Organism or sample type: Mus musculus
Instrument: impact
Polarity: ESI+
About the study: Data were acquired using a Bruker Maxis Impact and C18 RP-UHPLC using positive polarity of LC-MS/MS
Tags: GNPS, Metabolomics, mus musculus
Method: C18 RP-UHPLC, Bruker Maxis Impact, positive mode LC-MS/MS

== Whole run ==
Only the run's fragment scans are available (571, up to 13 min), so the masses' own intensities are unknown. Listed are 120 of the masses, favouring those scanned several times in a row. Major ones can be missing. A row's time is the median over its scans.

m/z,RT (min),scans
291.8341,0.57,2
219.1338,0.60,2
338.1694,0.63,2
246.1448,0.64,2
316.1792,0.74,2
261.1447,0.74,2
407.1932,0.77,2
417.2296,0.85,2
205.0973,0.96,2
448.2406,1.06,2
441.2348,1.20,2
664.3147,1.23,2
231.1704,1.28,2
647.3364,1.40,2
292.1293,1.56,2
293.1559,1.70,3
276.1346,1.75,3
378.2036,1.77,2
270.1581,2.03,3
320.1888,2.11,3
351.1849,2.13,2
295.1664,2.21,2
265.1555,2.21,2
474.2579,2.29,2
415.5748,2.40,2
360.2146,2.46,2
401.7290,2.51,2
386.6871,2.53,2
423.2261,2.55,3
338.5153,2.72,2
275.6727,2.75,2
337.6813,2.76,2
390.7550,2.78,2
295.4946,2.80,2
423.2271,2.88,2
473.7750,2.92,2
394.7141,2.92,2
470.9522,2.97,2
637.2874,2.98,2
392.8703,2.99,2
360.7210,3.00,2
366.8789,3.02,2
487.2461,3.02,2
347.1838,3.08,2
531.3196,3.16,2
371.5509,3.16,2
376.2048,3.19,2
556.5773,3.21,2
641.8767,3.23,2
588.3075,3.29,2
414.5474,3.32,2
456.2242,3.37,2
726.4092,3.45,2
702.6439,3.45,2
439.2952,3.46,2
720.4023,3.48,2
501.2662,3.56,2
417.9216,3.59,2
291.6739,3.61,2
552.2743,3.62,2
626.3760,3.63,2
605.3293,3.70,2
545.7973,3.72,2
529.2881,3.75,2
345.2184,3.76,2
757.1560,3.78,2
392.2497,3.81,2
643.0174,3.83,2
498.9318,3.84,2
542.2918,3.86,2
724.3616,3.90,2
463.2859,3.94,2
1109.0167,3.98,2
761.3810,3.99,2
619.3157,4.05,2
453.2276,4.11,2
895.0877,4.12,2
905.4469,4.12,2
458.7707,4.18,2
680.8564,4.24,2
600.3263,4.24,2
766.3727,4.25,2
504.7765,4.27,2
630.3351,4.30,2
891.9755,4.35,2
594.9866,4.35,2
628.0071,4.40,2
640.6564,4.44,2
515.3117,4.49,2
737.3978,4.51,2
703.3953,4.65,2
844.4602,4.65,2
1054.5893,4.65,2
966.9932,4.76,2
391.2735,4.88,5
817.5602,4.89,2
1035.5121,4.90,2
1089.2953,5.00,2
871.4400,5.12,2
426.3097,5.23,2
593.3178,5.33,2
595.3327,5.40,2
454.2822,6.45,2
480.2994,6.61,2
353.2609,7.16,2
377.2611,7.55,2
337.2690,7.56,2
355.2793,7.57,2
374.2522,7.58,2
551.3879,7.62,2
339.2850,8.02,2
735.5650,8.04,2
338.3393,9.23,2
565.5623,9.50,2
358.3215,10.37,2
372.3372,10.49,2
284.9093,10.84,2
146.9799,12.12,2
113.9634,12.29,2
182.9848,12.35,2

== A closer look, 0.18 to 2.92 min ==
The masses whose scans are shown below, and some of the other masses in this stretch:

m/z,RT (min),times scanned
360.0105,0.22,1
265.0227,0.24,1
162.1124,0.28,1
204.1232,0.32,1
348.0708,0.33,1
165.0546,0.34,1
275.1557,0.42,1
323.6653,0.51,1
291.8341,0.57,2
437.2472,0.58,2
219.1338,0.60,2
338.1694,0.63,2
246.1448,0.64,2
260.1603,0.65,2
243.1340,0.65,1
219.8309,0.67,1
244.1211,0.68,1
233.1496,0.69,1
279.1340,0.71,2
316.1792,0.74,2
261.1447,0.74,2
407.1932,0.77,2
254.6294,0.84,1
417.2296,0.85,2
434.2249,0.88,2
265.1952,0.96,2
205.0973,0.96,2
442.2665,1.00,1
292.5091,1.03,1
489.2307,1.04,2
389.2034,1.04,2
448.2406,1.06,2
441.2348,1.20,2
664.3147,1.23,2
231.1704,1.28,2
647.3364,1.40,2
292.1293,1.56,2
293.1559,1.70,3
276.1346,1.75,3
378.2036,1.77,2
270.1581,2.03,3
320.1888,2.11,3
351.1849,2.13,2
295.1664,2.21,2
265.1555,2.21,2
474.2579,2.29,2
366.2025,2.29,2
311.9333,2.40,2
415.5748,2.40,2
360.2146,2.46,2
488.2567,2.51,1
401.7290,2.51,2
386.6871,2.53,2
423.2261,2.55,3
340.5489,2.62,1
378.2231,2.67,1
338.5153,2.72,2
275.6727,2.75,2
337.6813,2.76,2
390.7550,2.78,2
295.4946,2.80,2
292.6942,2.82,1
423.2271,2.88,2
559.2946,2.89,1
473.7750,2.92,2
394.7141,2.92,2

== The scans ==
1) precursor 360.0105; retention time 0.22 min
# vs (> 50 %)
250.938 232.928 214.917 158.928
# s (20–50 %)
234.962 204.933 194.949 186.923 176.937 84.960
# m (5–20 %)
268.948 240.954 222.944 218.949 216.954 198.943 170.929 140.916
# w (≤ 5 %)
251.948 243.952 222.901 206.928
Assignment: Reads as inorganic or metal-containing ion. Estimated probability 0.80.

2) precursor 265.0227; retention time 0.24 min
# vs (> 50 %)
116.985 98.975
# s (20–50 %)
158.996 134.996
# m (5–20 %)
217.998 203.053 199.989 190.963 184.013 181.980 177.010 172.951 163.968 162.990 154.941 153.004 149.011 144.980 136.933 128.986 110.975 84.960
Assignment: Probably not a sample metabolite as such: calcium adduct ion, CaC7H13O8+. Estimated probability 0.92.

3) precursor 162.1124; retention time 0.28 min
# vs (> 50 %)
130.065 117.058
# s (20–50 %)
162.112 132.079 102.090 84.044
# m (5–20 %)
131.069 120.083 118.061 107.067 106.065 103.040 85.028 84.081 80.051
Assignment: Ion formula C7H16NO3+; adduct and structure open. Much of the strong signal is not assigned to this ion.

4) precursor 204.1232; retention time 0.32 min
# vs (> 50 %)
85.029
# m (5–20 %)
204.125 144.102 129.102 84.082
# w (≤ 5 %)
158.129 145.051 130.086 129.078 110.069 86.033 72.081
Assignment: [M]+ of C9H18NO4; a weak lead is Acetylcarnitine, CC(=O)OC(CC(=O)O)C[N+](C)(C)C or something close to it. This scan alone may not settle the call. Estimated probability 0.60.
Peaks:
  m/z 204.125 precursor
  m/z 144.102 C7H14NO2+ loss of C2H4O2
  m/z 85.029 C4H5O2+
  m/z 84.082 C5H10N+

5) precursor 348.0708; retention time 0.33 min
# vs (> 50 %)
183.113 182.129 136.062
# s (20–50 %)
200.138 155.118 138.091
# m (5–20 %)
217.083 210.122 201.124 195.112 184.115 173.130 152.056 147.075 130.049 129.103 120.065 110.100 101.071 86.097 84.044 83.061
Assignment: Tentatively 3'-AMP, Nc1ncnc2c1ncn2C1OC(CO)C(OP(=O)(O)O)C1O (C10H14N5O7P, [M+H]+). Estimated probability 0.66. Class: Purine nucleotides. This scan alone may not settle the call.
Possible structures for C10H14N5O7P [M+H]+ (probability):
  3'-AMP, Nc1ncnc2c1ncn2C1OC(CO)C(OP(=O)(O)O)C1O 0.66
  adenosine 5'-monophosphate, Nc1ncnc2c1ncn2C1OC(COP(=O)(O)O)C(O)C1O 0.08
  2'-Adenylic acid, Nc1ncnc2c1ncn2C1OC(CO)C(O)C1OP(=O)(O)O 0.07
  other 0.19
Peaks:
  m/z 183.113 C9H15N2O2+
  m/z 155.118 C8H15N2O+
  m/z 136.062 C5H6N5+
  m/z 130.049 C5H8NO3+
  m/z 101.071 C4H9N2O+
  m/z 86.097 C5H12N+
  m/z 84.044 C4H6NO+
  m/z 83.061 C4H7N2+

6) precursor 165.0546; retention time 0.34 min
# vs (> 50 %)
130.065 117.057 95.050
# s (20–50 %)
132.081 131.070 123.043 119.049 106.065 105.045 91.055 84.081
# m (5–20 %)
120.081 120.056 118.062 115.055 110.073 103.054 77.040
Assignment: Neutral losses: C2H2O to 123.043, CH2O2 to 119.049, C2H2O3 to 91.055. By mass alone: 120.056 C6H6N3+, 119.049 C8H7O+, 95.050 C6H7O+.

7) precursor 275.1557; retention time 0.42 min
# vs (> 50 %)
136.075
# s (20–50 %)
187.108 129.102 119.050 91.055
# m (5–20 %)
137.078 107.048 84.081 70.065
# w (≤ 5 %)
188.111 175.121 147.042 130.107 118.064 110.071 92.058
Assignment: By mass alone: 70.065 C4H8N+.

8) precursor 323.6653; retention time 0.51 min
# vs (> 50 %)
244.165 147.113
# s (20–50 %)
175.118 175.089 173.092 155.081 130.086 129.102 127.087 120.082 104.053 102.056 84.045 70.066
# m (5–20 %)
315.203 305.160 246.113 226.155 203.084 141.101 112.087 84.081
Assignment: By mass alone: 112.087 C5H10N3+.

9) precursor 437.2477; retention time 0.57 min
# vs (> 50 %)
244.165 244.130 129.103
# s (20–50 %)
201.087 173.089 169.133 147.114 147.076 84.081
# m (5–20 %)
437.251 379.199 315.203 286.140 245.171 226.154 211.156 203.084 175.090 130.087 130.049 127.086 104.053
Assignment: By mass alone: 169.133 C9H17N2O+, 147.076 C5H11N2O3+, 127.086 C6H11N2O+, 84.081 C5H10N+. Commonly read as 84.081 (lysine or pipecolate immonium), though other structures fit.

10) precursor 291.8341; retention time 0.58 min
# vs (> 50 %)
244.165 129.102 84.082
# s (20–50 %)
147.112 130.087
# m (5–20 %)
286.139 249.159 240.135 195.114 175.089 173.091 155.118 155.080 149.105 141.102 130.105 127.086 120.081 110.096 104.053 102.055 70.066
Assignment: Not annotated.

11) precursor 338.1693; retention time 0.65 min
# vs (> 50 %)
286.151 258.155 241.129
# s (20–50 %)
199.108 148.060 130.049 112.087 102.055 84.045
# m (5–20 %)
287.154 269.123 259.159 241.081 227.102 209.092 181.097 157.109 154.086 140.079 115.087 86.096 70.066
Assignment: By mass alone: 154.086 C8H12NO2+, 115.087 C5H11N2O+, 112.087 C5H10N3+, 102.055 C4H8NO2+, 86.096 C5H12N+, 84.045 C4H6NO+. Commonly read as 84.045 (glutamate or glutamine fragment), though other structures fit.

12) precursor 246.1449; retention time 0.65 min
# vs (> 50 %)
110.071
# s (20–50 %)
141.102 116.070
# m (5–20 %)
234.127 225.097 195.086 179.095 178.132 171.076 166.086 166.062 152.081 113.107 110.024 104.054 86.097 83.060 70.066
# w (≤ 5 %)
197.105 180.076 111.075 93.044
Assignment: [M+H]+ of C10H19N3O4; a weak lead is Asn-Leu, CC(C)CC(NC(=O)C(N)CC(N)=O)C(=O)O or something close to it. Estimated probability 0.53. Class: Carboxylic acids and derivatives.
Peaks:
  m/z 180.076 C8H10N3O2+
  m/z 171.076 C7H11N2O3+ loss of C3H9NO
  m/z 166.086 C9H12NO2+
  m/z 141.102 C7H13N2O+
  m/z 116.070 C5H10NO2+
  m/z 113.107 C6H13N2+
  m/z 110.071 C5H8N3+
  m/z 110.024 C5H4NO2+
  m/z 86.097 C5H12N+
  m/z 83.060 C4H7N2+
  m/z 70.066 C4H8N+

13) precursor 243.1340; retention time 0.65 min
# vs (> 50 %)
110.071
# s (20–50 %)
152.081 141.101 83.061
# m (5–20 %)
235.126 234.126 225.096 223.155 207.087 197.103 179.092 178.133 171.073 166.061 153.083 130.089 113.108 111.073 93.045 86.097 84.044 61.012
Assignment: Ion formula C11H19N2O4+; adduct and structure open. This scan alone may not settle the call.

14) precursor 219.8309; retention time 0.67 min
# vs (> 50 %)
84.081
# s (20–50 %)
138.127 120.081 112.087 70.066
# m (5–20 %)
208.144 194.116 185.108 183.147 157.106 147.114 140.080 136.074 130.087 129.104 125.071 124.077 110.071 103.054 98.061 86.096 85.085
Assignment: Unknown.

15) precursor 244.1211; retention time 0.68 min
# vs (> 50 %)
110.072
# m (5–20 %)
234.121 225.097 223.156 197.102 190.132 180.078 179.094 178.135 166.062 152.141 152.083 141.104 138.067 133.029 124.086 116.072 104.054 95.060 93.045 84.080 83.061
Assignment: By mass alone: 138.067 C6H8N3O+, 110.072 C5H8N3+, 83.061 C4H7N2+. Commonly read as 110.072 (histidine immonium), though other structures fit.

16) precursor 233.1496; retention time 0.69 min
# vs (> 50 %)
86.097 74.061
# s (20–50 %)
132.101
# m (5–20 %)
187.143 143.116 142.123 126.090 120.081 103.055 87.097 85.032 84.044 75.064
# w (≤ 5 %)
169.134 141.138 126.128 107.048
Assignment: [M+H]+ of C10H20N2O4; a weak lead is Threonylleucine, CC(C)CC(NC(=O)C(N)C(C)O)C(=O)O or something close to it. Estimated probability 0.51. Class: Carboxylic acids and derivatives.
Peaks:
  m/z 187.143 C9H19N2O2+ loss of CH2O2
  m/z 169.134 C9H17N2O+ loss of CH2O2 + H2O
  m/z 142.123 C8H16NO+ loss of C2H5NO3
  m/z 141.138 C8H17N2+ loss of C2H4O4
  m/z 132.101 C6H14NO2+
  m/z 126.128 C8H16N+
  m/z 103.055 C8H7+
  m/z 86.097 C5H12N+
  m/z 84.044 C4H6NO+
  m/z 74.061 C3H8NO+

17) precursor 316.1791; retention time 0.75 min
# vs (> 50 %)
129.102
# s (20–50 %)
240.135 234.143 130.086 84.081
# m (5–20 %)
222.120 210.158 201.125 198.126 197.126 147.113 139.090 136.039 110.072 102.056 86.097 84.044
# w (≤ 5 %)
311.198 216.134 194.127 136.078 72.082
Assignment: By mass alone: 147.113 C6H15N2O2+, 110.072 C5H8N3+, 84.044 C4H6NO+. Commonly read as 84.044 (glutamate or glutamine fragment), though other structures fit.

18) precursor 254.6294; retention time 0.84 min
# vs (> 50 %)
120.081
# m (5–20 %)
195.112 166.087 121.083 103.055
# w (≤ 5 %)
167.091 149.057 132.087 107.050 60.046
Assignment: Unassigned.

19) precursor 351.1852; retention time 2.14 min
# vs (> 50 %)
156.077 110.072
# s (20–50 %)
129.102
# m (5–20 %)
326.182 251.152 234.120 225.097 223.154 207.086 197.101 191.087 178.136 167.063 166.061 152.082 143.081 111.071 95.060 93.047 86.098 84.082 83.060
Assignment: By mass alone: 166.061 C7H8N3O2+, 156.077 C6H10N3O2+, 152.082 C7H10N3O+, 110.072 C5H8N3+, 95.060 C5H7N2+. Commonly read as 110.072 (histidine immonium), though other structures fit.

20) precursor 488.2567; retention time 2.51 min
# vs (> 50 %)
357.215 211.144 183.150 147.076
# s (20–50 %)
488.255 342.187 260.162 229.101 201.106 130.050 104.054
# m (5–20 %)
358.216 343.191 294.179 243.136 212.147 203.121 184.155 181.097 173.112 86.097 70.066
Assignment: By mass alone: 147.076 C5H11N2O3+, 130.050 C5H8NO3+, 86.097 C5H12N+.

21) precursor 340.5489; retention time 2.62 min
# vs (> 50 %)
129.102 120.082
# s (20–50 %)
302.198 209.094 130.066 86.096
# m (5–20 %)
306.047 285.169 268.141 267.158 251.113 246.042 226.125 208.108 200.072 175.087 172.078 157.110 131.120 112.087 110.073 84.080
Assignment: By mass alone: 112.087 C5H10N3+, 86.096 C5H12N+. Commonly read as 86.096 (leucine or isoleucine immonium), though other structures fit.

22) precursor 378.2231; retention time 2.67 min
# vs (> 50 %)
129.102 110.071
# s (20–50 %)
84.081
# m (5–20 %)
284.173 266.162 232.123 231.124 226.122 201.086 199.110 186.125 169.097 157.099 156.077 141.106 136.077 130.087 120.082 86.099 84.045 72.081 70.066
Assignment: Tentative composition C16H32N3O7+. Another ion of the same compound would help confirm this. Estimated probability 0.80.
Peaks:
  m/z 284.173 C14H24N2O4+•
  m/z 201.086 C8H13N2O4+
  m/z 199.110 C12H13N3+•
  m/z 186.125 C8H16N3O2+
  m/z 169.097 C8H13N2O2+
  m/z 156.077 C6H10N3O2+
  m/z 130.087 C6H12NO2+
  m/z 110.071 C5H8N3+
  m/z 84.081 C5H10N+
  m/z 84.045 C4H6NO+
  m/z 72.081 C4H10N+

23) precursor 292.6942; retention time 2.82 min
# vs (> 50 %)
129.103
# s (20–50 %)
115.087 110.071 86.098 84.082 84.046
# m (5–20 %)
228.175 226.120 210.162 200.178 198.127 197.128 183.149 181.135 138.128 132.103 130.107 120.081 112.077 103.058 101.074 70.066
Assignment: Not annotated.

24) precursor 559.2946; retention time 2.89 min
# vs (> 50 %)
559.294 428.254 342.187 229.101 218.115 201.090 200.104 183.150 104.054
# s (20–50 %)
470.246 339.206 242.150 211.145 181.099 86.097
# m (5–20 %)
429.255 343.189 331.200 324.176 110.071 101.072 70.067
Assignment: By mass alone: 110.071 C5H8N3+.

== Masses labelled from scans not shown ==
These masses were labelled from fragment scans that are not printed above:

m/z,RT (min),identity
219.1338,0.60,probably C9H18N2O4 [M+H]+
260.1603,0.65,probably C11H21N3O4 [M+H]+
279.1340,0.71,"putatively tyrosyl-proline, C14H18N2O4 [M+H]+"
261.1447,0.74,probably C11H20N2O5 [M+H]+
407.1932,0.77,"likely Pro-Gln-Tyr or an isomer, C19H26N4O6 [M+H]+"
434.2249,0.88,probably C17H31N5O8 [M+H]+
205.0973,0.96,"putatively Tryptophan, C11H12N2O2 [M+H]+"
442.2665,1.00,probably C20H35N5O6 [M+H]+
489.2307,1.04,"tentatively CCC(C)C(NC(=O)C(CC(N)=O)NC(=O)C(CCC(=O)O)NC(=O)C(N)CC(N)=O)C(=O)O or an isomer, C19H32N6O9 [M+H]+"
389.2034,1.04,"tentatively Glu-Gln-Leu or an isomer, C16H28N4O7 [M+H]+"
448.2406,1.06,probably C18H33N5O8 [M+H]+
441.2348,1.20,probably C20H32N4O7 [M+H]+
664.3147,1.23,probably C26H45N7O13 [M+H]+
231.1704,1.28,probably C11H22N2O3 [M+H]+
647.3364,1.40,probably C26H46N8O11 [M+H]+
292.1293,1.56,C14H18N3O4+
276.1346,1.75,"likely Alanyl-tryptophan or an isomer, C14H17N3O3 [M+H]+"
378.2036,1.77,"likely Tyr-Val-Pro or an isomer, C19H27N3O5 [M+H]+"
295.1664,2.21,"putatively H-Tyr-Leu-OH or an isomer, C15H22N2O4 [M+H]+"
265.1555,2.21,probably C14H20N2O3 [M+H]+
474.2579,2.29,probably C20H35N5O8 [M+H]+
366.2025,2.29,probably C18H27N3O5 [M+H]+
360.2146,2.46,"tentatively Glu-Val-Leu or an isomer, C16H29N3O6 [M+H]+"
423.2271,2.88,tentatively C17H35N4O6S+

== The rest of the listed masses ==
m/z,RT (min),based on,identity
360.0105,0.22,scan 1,probably an inorganic or metal-containing ion
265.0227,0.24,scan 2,probably a calcium adduct ion
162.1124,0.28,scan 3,probably C7H16NO3+ (the spectrum may be mixed)
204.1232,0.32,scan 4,"tentatively Acetylcarnitine or an isomer, C9H18NO4 [M]+"
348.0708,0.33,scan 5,"tentatively 3'-AMP, C10H14N5O7P [M+H]+"
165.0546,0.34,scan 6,unknown
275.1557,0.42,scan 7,unknown
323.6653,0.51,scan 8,unknown
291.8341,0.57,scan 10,unknown
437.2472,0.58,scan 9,unknown
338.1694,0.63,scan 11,unknown
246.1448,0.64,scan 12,"tentatively Asn-Leu or an isomer, C10H19N3O4 [M+H]+"
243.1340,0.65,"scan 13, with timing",probably [M+H-NH3]+ of the molecule that gives 260.1603 (C11H21N3O4)
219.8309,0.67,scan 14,unknown
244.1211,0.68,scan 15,unknown
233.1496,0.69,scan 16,"tentatively Threonylleucine or an isomer, C10H20N2O4 [M+H]+"
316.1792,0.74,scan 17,unknown
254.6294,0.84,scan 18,unknown
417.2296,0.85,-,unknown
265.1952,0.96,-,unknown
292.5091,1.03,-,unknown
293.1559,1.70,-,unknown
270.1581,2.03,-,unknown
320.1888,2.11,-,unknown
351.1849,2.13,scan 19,unknown
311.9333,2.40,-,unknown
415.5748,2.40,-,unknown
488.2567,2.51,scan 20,unknown
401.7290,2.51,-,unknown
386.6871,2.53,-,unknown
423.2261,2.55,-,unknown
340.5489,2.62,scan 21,unknown
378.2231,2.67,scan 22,tentatively C16H32N3O7+
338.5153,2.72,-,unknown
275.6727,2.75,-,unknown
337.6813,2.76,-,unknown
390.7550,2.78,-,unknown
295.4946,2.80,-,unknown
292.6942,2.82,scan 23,unknown
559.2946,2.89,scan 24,unknown
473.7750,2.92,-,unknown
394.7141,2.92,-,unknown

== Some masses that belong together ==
- At 0.65 min, 2 masses probably come from one molecule, C11H21N3O4: 260.1603 [M+H]+ and 243.1340 [M+H-NH3]+.